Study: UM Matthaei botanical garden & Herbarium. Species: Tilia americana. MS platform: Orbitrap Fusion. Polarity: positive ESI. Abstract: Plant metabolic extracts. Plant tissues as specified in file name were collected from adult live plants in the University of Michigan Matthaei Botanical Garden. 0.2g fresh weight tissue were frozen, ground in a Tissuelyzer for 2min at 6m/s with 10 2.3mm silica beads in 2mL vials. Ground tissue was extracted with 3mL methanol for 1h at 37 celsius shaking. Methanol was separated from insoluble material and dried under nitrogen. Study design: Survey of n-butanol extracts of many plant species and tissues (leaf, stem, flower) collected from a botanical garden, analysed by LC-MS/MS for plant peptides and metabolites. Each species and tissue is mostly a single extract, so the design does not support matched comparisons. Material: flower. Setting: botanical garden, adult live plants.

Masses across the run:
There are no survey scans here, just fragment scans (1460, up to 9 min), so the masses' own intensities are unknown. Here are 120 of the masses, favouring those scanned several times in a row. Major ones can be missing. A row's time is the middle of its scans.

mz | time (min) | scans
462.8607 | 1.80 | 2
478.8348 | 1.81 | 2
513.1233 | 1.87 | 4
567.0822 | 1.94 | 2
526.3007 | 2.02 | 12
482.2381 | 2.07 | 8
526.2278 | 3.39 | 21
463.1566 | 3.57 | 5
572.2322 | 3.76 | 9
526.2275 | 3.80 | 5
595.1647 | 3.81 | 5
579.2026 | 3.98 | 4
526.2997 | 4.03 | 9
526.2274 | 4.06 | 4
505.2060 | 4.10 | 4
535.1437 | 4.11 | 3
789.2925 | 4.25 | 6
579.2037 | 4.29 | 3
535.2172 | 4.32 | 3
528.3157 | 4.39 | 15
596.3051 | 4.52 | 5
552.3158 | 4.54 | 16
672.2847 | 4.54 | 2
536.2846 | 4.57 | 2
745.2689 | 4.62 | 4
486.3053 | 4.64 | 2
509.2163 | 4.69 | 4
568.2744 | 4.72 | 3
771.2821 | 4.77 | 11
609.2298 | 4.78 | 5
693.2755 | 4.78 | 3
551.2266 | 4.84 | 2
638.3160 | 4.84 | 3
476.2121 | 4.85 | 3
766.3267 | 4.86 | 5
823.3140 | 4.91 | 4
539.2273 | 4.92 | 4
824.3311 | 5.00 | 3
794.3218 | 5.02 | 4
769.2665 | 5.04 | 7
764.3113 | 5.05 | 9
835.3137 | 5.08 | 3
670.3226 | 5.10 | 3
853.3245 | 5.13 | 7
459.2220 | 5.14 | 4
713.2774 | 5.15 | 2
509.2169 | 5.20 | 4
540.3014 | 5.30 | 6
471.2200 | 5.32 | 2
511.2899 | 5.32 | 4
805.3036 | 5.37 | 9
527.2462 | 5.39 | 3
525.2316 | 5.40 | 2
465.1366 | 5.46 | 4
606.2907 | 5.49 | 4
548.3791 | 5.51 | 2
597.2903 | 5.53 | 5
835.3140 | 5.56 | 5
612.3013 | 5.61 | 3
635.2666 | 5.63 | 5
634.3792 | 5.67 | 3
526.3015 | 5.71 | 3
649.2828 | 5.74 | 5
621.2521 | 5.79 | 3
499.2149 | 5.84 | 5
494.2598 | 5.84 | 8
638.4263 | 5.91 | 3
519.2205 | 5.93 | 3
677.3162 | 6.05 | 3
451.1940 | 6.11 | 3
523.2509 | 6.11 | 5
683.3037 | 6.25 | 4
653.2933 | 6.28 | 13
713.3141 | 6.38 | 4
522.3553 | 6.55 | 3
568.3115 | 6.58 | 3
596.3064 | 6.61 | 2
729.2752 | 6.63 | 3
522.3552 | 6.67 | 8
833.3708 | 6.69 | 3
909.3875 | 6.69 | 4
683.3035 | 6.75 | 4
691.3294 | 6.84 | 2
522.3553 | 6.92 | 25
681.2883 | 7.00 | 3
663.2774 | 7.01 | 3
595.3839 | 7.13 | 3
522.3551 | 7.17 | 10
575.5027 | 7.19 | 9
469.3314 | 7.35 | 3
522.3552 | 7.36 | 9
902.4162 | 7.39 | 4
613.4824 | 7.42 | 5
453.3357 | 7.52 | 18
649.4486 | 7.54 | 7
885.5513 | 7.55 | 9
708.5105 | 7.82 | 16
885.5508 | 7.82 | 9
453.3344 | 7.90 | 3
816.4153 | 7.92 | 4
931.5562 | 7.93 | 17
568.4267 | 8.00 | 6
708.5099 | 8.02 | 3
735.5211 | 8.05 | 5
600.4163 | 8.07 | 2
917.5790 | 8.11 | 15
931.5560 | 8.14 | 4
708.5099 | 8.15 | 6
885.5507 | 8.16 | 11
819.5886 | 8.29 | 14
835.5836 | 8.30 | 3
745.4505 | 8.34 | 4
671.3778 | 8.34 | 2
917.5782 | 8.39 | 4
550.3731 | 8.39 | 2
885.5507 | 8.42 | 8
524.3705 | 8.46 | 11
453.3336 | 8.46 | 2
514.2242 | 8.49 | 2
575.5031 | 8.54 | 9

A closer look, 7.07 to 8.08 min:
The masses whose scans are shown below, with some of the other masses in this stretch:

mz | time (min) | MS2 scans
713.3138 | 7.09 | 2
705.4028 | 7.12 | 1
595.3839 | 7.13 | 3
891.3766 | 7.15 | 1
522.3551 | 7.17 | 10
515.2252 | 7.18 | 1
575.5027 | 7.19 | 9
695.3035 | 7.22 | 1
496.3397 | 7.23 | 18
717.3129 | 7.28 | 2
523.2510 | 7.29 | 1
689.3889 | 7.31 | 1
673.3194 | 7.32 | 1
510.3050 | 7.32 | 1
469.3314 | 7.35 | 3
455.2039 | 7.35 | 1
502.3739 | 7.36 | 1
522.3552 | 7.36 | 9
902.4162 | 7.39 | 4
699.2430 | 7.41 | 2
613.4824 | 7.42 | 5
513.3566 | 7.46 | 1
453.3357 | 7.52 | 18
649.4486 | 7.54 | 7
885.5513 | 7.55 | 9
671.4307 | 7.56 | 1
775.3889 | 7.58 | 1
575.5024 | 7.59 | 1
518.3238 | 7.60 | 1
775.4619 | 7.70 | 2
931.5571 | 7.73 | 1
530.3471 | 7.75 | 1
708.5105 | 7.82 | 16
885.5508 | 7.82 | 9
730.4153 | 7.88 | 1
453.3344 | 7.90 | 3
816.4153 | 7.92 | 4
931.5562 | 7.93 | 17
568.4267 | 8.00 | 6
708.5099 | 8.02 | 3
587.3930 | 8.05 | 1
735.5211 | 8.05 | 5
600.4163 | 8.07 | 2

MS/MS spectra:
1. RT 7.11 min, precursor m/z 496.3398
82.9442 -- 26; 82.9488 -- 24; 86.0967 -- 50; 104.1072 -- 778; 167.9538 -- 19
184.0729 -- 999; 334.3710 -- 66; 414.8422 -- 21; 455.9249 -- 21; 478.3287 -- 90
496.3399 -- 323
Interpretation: Fragments are those of a lysophosphatidylcholine. Mass fits LPC 16:0, C24H50NO7P, as [M+H]+.
Peak assignments: 86.0967: C5H12N+; 104.1072: C5H14NO+; 184.0729: C5H15NO4P+; 478.3287: C24H49NO6P+ loss of H2O; 496.3399: precursor

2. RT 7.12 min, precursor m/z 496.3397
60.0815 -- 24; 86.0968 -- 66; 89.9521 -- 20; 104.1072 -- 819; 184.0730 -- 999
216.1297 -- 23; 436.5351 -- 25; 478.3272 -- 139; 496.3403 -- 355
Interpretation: [M+H]+ of LPC 16:0, C24H50NO7P (rule-based lipid annotation). The spectrum gives chain length, not branching or attachment site.
Peak assignments: 86.0968: C5H12N+; 104.1072: C5H14NO+; 184.0730: C5H15NO4P+; 478.3272: C24H49NO6P+ loss of H2O; 496.3403: precursor

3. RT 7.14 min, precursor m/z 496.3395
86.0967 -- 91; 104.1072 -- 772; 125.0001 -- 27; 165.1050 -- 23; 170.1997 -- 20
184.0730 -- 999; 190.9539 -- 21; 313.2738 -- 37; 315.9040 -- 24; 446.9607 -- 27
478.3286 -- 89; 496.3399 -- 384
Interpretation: Fragments are those of a lysophosphatidylcholine. Mass fits LPC 16:0, C24H50NO7P, as [M+H]+. The spectrum gives chain length, not branching or attachment site.
Peak assignments: 86.0967: C5H12N+; 104.1072: C5H14NO+; 184.0730: C5H15NO4P+; 478.3286: C24H49NO6P+ loss of H2O; 496.3399: precursor

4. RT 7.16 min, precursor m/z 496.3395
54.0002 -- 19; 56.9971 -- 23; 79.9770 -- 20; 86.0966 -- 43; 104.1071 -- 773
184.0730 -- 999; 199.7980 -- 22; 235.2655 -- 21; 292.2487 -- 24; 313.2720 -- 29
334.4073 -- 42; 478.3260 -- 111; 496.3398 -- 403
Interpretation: LPC 16:0, C24H50NO7P, [M+H]+; lysophosphatidylcholine by its class-specific fragments. Branching and the place of the chain on the backbone are not determined.
Peak assignments: 86.0966: C5H12N+; 104.1071: C5H14NO+; 184.0730: C5H15NO4P+; 496.3398: precursor

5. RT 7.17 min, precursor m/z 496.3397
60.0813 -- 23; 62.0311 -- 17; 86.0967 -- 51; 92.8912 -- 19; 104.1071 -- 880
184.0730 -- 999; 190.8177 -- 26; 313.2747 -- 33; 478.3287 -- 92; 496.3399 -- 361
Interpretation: Lipid: LPC 16:0 (C24H50NO7P, [M+H]+).
Peak assignments: 86.0967: C5H12N+; 104.1071: C5H14NO+; 184.0730: C5H15NO4P+; 478.3287: C24H49NO6P+ loss of H2O; 496.3399: precursor

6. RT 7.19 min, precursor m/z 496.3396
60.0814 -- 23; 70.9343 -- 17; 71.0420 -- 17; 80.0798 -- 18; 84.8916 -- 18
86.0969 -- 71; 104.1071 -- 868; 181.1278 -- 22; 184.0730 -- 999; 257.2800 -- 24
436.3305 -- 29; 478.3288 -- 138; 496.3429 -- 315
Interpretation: lysophosphatidylcholine; LPC 16:0; C24H50NO7P; [M+H]+.
Peak assignments: 86.0969: C5H12N+; 104.1071: C5H14NO+; 184.0730: C5H15NO4P+; 478.3288: C24H49NO6P+ loss of H2O; 496.3429: precursor

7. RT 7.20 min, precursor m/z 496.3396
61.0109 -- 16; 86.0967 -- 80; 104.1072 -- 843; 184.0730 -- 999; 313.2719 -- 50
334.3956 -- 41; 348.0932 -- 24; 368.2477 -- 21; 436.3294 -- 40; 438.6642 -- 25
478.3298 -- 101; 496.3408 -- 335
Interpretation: Fragments are those of a lysophosphatidylcholine. Mass fits LPC 16:0, C24H50NO7P, as [M+H]+.
Peak assignments: 86.0967: C5H12N+; 104.1072: C5H14NO+; 184.0730: C5H15NO4P+; 478.3298: C24H49NO6P+ loss of H2O; 496.3408: precursor

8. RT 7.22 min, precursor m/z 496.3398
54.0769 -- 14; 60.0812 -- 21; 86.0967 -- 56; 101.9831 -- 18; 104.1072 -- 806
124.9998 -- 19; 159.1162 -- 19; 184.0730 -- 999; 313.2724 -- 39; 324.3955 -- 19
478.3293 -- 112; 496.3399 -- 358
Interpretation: Fragments are those of a lysophosphatidylcholine. Mass fits LPC 16:0, C24H50NO7P, as [M+H]+. The spectrum gives chain length, not branching or attachment site.
Peak assignments: 86.0967: C5H12N+; 104.1072: C5H14NO+; 184.0730: C5H15NO4P+; 478.3293: C24H49NO6P+ loss of H2O; 496.3399: precursor

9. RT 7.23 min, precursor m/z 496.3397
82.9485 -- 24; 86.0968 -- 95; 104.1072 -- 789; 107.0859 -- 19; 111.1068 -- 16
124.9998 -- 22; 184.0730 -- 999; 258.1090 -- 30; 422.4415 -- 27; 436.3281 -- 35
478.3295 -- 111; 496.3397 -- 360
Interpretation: LPC 16:0, C24H50NO7P, [M+H]+; lysophosphatidylcholine by its class-specific fragments. The spectrum gives chain length, not branching or attachment site.
Peak assignments: 86.0968: C5H12N+; 104.1072: C5H14NO+; 184.0730: C5H15NO4P+; 478.3295: C24H49NO6P+ loss of H2O; 496.3397: precursor

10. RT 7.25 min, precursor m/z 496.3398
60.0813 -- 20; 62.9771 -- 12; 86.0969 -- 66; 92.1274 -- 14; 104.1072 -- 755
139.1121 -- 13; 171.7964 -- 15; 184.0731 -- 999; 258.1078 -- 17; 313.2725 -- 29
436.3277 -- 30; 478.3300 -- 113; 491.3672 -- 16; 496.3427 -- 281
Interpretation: Fragments are those of a lysophosphatidylcholine. Mass fits LPC 16:0, C24H50NO7P, as [M+H]+. Branching and the place of the chain on the backbone are not determined.
Peak assignments: 86.0969: C5H12N+; 104.1072: C5H14NO+; 184.0731: C5H15NO4P+; 478.3300: C24H49NO6P+ loss of H2O; 496.3427: precursor

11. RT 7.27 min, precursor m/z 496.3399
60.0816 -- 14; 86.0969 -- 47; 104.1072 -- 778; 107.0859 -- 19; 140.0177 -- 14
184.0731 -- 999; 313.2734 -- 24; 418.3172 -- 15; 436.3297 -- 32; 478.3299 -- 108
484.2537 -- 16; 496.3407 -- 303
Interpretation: LPC 16:0, C24H50NO7P, [M+H]+; lysophosphatidylcholine by its class-specific fragments. Branching and the place of the chain on the backbone are not determined.
Peak assignments: 86.0969: C5H12N+; 104.1072: C5H14NO+; 184.0731: C5H15NO4P+; 478.3299: C24H49NO6P+ loss of H2O; 496.3407: precursor

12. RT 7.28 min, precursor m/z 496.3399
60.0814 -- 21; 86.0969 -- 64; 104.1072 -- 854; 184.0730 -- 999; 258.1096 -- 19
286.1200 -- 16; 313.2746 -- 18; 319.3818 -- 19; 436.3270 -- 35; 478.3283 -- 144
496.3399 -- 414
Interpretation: Fragments are those of a lysophosphatidylcholine. Mass fits LPC 16:0, C24H50NO7P, as [M+H]+.
Peak assignments: 86.0969: C5H12N+; 104.1072: C5H14NO+; 184.0730: C5H15NO4P+; 478.3283: C24H49NO6P+ loss of H2O; 496.3399: precursor

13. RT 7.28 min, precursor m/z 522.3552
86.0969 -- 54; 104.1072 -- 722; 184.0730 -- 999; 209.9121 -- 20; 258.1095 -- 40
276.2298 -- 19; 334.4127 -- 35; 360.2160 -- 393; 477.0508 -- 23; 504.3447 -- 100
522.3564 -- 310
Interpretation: Lipid: LPC 18:1 (C26H52NO7P, [M+H]+). Double-bond position and branching are not determined.
Peak assignments: 86.0969: C5H12N+; 104.1072: C5H14NO+; 184.0730: C5H15NO4P+; 360.2160: C14H35NO7P+; 504.3447: C26H51NO6P+ loss of H2O; 522.3564: precursor

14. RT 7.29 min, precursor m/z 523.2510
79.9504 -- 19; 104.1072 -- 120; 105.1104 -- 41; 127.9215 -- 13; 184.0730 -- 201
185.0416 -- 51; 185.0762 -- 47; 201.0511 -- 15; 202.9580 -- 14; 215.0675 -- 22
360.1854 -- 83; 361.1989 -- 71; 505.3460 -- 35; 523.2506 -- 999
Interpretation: Losses from the precursor: C6H10O5 to 361.1989. Small ions: 104.1072 C5H14NO+. Often a marker: 104.1072 (choline); isomers are possible.

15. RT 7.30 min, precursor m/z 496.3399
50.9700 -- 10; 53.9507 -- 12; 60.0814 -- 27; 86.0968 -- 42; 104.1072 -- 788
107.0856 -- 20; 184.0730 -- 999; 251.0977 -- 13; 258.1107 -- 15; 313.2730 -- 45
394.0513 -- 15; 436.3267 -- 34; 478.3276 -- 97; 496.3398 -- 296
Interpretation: Lipid: LPC 16:0 (C24H50NO7P, [M+H]+). The spectrum gives chain length, not branching or attachment site.
Peak assignments: 86.0968: C5H12N+; 104.1072: C5H14NO+; 184.0730: C5H15NO4P+; 313.2730: C19H37O3+; 478.3276: C24H49NO6P+ loss of H2O; 496.3398: precursor

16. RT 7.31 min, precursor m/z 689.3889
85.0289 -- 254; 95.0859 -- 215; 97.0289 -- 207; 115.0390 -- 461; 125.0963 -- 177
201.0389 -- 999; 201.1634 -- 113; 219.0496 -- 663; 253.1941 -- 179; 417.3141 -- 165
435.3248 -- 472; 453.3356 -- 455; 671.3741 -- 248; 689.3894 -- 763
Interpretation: Ion formula probably C38H57O11+. Confidence 0.51.
Peak assignments: 85.0289: C4H5O2+; 95.0859: C7H11+; 97.0289: C5H5O2+; 115.0390: C5H7O3+; 125.0963: C8H13O+; 201.0389: C8H9O6+; 201.1634: C15H21+; 219.0496: C8H11O7+; 253.1941: C19H25+; 417.3141: C30H41O+; 435.3248: C30H43O2+; 453.3356: C30H45O3+; 689.3894: precursor

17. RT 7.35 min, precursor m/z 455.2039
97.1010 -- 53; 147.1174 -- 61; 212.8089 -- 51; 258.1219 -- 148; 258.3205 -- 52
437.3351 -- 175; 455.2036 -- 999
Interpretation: Ion formula probably C24H32NaO7+.

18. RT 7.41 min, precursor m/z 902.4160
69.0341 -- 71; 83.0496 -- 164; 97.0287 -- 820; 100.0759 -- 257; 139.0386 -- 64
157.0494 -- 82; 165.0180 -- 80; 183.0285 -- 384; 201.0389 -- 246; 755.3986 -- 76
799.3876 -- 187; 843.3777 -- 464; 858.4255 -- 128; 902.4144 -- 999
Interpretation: Losses from the precursor: CO2 to 858.4255. Small ions: 100.0759 C5H10NO+, 97.0287 C5H5O2+, 83.0496 C5H7O+, 69.0341 C4H5O+.

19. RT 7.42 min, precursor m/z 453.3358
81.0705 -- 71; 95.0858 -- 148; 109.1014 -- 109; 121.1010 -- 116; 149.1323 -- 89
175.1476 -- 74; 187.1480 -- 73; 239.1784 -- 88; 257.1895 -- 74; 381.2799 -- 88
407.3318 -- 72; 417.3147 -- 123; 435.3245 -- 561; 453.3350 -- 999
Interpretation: The ion is C30H45O3+. Confidence 0.99.
Peak assignments: 81.0705: C6H9+; 95.0858: C7H11+; 109.1014: C8H13+; 121.1010: C9H13+; 149.1323: C11H17+; 175.1476: C13H19+; 187.1480: C14H19+; 257.1895: C18H25O+; 381.2799: C26H37O2+ loss of C4H8O; 407.3318: C29H43O+ loss of CH2O2; 417.3147: C30H41O+ loss of 2 H2O; 435.3245: C30H43O2+ loss of H2O; 453.3350: precursor

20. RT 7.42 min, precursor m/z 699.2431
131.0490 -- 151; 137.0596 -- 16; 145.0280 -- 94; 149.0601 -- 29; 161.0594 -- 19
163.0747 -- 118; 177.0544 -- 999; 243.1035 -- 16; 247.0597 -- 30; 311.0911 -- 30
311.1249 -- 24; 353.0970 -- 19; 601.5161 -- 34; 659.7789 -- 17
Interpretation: Ion formula probably C39H39O12+. Confidence 0.66.
Peak assignments: 131.0490: C9H7O+; 145.0280: C9H5O2+; 163.0747: C10H11O2+; 177.0544: C10H9O3+

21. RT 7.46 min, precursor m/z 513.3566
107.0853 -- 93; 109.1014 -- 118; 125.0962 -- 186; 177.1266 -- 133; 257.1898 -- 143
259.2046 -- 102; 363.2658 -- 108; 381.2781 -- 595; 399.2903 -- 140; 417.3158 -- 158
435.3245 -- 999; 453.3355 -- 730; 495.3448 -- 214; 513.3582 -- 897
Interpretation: The ion is C32H49O5+. Confidence 0.99.
Peak assignments: 107.0853: C8H11+; 109.1014: C8H13+; 125.0962: C8H13O+; 177.1266: C12H17O+; 257.1898: C18H25O+; 259.2046: C18H27O+; 381.2781: C26H37O2+; 399.2903: C26H39O3+; 417.3158: C30H41O+; 435.3245: C30H43O2+ loss of C2H6O3; 453.3355: C30H45O3+ loss of C2H4O2; 495.3448: C32H47O4+ loss of H2O; 513.3582: precursor

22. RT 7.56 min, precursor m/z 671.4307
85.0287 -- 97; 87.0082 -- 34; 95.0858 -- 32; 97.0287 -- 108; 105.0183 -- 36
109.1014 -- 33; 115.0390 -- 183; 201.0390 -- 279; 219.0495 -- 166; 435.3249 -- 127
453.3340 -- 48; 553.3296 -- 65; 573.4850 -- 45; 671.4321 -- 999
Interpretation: Small ions: 115.0390 C5H7O3+, 109.1014 C8H13+, 105.0183 C3H5O4+, 97.0287 C5H5O2+, 95.0858 C7H11+, 87.0082 C3H3O3+, 85.0287 C4H5O2+.

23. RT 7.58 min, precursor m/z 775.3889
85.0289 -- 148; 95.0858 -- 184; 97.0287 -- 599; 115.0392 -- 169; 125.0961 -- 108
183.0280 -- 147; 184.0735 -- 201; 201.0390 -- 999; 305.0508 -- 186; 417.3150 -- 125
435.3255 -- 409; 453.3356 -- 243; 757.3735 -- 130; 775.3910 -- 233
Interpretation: Small ions: 115.0392 C5H7O3+, 97.0287 C5H5O2+, 95.0858 C7H11+, 85.0289 C4H5O2+.

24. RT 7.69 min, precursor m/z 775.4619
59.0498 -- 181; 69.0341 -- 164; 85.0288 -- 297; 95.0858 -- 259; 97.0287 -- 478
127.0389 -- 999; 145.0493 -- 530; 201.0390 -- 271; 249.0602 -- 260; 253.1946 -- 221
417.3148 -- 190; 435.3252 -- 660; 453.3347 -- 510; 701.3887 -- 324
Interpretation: Ion formula probably C43H67O12+. Confidence 0.65.
Peak assignments: 59.0498: C3H7O+; 69.0341: C4H5O+; 85.0288: C4H5O2+; 95.0858: C7H11+; 97.0287: C5H5O2+; 127.0389: C6H7O3+; 145.0493: C6H9O4+; 201.0390: C8H9O6+; 249.0602: C9H13O8+; 253.1946: C19H25+; 417.3148: C30H41O+; 435.3252: C30H43O2+; 453.3347: C30H45O3+; 701.3887: C39H57O11+ loss of C4H10O

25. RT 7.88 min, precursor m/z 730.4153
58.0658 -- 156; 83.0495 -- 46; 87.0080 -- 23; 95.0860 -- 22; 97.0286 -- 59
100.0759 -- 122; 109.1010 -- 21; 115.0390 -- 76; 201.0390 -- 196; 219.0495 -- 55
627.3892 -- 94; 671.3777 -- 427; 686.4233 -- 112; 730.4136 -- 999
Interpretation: Formula candidates: C40H60NO11+ 0.48; C33H65NO14P+ 0.10. Small ions: 115.0390 C5H7O3+, 100.0759 C5H10NO+, 97.0286 C5H5O2+, 95.0860 C7H11+, 87.0080 C3H3O3+, 83.0495 C5H7O+, 58.0658 C3H8N+.

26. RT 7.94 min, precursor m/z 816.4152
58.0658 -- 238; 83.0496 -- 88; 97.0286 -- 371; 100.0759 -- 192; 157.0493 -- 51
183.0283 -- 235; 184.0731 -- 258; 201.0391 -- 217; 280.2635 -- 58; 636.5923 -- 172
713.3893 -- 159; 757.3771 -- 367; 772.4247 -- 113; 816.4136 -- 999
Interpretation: Losses from the precursor: CO2 to 772.4247. Small ions: 100.0759 C5H10NO+, 97.0286 C5H5O2+, 83.0496 C5H7O+, 58.0658 C3H8N+.

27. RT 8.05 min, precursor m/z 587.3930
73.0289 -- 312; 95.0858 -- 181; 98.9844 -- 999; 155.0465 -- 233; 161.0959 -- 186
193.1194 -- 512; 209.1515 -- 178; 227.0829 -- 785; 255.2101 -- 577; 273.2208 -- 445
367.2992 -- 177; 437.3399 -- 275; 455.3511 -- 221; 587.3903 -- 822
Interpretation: Formula candidates: C33H56NaO7+ 0.15. Losses from the precursor: C5H8O4 to 455.3511. Small ions: 95.0858 C7H11+, 73.0289 C3H5O2+.

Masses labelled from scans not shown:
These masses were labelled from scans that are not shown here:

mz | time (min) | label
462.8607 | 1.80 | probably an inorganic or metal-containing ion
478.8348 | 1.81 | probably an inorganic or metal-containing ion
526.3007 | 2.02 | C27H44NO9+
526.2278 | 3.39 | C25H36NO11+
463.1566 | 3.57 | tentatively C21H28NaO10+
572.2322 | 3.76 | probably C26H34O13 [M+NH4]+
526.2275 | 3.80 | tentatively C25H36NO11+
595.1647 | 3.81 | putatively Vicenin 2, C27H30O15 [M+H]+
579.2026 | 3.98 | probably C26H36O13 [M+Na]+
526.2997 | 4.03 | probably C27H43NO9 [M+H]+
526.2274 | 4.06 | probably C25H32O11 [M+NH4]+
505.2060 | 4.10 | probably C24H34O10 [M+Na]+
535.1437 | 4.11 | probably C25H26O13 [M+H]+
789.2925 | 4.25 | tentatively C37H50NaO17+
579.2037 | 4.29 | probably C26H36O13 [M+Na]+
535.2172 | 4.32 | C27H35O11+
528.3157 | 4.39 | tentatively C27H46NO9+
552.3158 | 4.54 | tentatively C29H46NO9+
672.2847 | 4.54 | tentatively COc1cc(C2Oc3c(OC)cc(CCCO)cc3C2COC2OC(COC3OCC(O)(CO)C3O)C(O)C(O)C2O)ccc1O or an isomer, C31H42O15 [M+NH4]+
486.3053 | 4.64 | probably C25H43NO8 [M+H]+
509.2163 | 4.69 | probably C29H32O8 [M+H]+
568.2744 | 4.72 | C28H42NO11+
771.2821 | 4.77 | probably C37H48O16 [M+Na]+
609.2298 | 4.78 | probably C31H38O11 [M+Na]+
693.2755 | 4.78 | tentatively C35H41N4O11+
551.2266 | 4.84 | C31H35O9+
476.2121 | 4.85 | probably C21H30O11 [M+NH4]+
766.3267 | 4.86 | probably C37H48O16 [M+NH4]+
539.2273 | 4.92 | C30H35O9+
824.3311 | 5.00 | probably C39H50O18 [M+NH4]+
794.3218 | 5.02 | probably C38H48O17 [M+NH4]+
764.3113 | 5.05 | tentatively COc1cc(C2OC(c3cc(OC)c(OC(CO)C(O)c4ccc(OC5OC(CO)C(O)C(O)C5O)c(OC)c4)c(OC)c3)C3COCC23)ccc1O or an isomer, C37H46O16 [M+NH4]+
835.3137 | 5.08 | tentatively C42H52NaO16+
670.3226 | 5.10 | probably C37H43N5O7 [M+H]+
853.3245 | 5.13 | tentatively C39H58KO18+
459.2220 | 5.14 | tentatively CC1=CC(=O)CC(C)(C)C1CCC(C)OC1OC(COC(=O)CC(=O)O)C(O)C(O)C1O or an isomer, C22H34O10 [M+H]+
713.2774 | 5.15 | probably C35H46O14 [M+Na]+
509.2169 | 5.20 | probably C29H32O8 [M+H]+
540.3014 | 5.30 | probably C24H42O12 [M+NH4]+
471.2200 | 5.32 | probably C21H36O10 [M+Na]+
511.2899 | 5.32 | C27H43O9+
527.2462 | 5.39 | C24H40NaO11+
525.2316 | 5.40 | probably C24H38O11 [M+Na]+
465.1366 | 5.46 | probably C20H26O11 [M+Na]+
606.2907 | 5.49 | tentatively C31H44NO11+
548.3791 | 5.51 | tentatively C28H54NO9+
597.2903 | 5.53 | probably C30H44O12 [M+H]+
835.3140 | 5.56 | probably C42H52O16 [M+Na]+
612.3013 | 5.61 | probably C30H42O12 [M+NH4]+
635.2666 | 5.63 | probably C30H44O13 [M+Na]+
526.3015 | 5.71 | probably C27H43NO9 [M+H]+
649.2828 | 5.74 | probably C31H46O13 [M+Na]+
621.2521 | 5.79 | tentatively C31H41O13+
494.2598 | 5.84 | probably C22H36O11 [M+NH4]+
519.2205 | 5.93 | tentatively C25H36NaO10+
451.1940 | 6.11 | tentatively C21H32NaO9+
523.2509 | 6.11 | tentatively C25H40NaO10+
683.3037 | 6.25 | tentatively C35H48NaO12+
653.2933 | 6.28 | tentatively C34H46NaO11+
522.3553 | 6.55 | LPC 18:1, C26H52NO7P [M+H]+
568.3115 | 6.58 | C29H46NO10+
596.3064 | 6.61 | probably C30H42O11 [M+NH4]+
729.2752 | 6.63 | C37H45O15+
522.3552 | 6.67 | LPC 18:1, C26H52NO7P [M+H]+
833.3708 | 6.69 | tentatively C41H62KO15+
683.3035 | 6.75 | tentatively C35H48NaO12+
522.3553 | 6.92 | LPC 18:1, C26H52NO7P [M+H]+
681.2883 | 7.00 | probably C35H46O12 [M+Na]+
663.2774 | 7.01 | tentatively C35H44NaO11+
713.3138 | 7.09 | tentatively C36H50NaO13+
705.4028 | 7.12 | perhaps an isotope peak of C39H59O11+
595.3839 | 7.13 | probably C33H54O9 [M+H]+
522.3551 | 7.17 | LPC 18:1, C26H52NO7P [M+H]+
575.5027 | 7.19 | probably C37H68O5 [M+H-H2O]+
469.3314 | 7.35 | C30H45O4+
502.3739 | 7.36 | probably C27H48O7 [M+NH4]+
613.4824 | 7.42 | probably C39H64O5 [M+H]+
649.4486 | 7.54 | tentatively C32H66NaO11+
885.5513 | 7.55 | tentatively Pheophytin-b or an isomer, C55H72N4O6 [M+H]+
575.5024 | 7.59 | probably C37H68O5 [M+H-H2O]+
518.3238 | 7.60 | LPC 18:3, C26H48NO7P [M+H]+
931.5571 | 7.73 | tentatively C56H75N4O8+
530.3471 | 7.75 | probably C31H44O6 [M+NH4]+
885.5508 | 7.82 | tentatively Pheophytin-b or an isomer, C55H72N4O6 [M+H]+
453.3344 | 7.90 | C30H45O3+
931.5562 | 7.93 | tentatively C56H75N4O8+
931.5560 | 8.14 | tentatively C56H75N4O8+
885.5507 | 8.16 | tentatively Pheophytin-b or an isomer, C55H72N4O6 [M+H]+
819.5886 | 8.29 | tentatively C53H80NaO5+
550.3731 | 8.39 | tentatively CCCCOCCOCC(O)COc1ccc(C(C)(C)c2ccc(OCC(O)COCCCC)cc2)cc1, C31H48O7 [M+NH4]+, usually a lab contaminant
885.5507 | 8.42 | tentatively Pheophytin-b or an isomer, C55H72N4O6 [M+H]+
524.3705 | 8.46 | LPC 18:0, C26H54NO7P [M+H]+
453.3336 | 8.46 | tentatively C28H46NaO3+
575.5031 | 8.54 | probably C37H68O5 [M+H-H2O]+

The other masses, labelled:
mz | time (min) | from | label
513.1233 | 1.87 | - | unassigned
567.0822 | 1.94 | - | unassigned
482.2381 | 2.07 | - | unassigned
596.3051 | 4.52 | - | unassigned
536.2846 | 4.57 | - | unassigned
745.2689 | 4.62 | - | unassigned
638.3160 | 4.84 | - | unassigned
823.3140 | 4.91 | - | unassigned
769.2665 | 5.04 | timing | probably [M+Na]+ of the molecule that gives 764.3113 (C37H46O16)
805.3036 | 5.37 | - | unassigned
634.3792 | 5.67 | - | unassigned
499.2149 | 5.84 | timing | probably [M+Na]+ of the molecule that gives 494.2598 (C22H36O11)
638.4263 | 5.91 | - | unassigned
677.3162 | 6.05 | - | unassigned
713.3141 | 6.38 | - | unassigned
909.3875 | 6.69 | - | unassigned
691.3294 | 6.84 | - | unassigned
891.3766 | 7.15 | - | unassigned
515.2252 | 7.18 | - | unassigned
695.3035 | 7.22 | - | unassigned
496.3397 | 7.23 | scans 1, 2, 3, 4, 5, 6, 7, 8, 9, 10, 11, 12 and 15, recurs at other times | LPC 16:0, C24H50NO7P [M+H]+ (perhaps background, or a peak's tail)
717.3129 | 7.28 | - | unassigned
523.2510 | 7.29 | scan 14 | unassigned
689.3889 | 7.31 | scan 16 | tentatively C38H57O11+
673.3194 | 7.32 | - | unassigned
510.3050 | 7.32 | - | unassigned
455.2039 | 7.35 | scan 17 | tentatively C24H32NaO7+
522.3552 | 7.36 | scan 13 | LPC 18:1, C26H52NO7P [M+H]+
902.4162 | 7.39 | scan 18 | unassigned
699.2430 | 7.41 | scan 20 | tentatively C39H39O12+
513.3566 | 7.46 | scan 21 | C32H49O5+
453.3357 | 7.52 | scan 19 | C30H45O3+
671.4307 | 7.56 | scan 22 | unassigned
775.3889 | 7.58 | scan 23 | unassigned
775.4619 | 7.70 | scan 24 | tentatively C43H67O12+
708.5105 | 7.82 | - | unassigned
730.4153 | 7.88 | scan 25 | unassigned
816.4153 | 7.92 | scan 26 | unassigned
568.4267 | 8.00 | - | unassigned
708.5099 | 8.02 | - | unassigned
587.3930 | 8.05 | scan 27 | unassigned
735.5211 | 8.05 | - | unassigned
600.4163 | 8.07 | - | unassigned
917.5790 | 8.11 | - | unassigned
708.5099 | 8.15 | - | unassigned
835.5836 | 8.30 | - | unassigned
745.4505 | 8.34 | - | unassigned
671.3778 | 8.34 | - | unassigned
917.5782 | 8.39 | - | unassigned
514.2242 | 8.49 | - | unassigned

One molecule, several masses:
- At 5.05 min, 2 masses probably come from one molecule, tentatively COc1cc(C2OC(c3cc(OC)c(OC(CO)C(O)c4ccc(OC5OC(CO)C(O)C(O)C5O)c(OC)c4)c(OC)c3)C3COCC23)ccc1O or an isomer (C37H46O16): 764.3113 [M+NH4]+ and 769.2665 [M+Na]+.
- At 5.84 min, 2 masses probably come from one molecule, C22H36O11: 494.2598 [M+NH4]+ and 499.2149 [M+Na]+.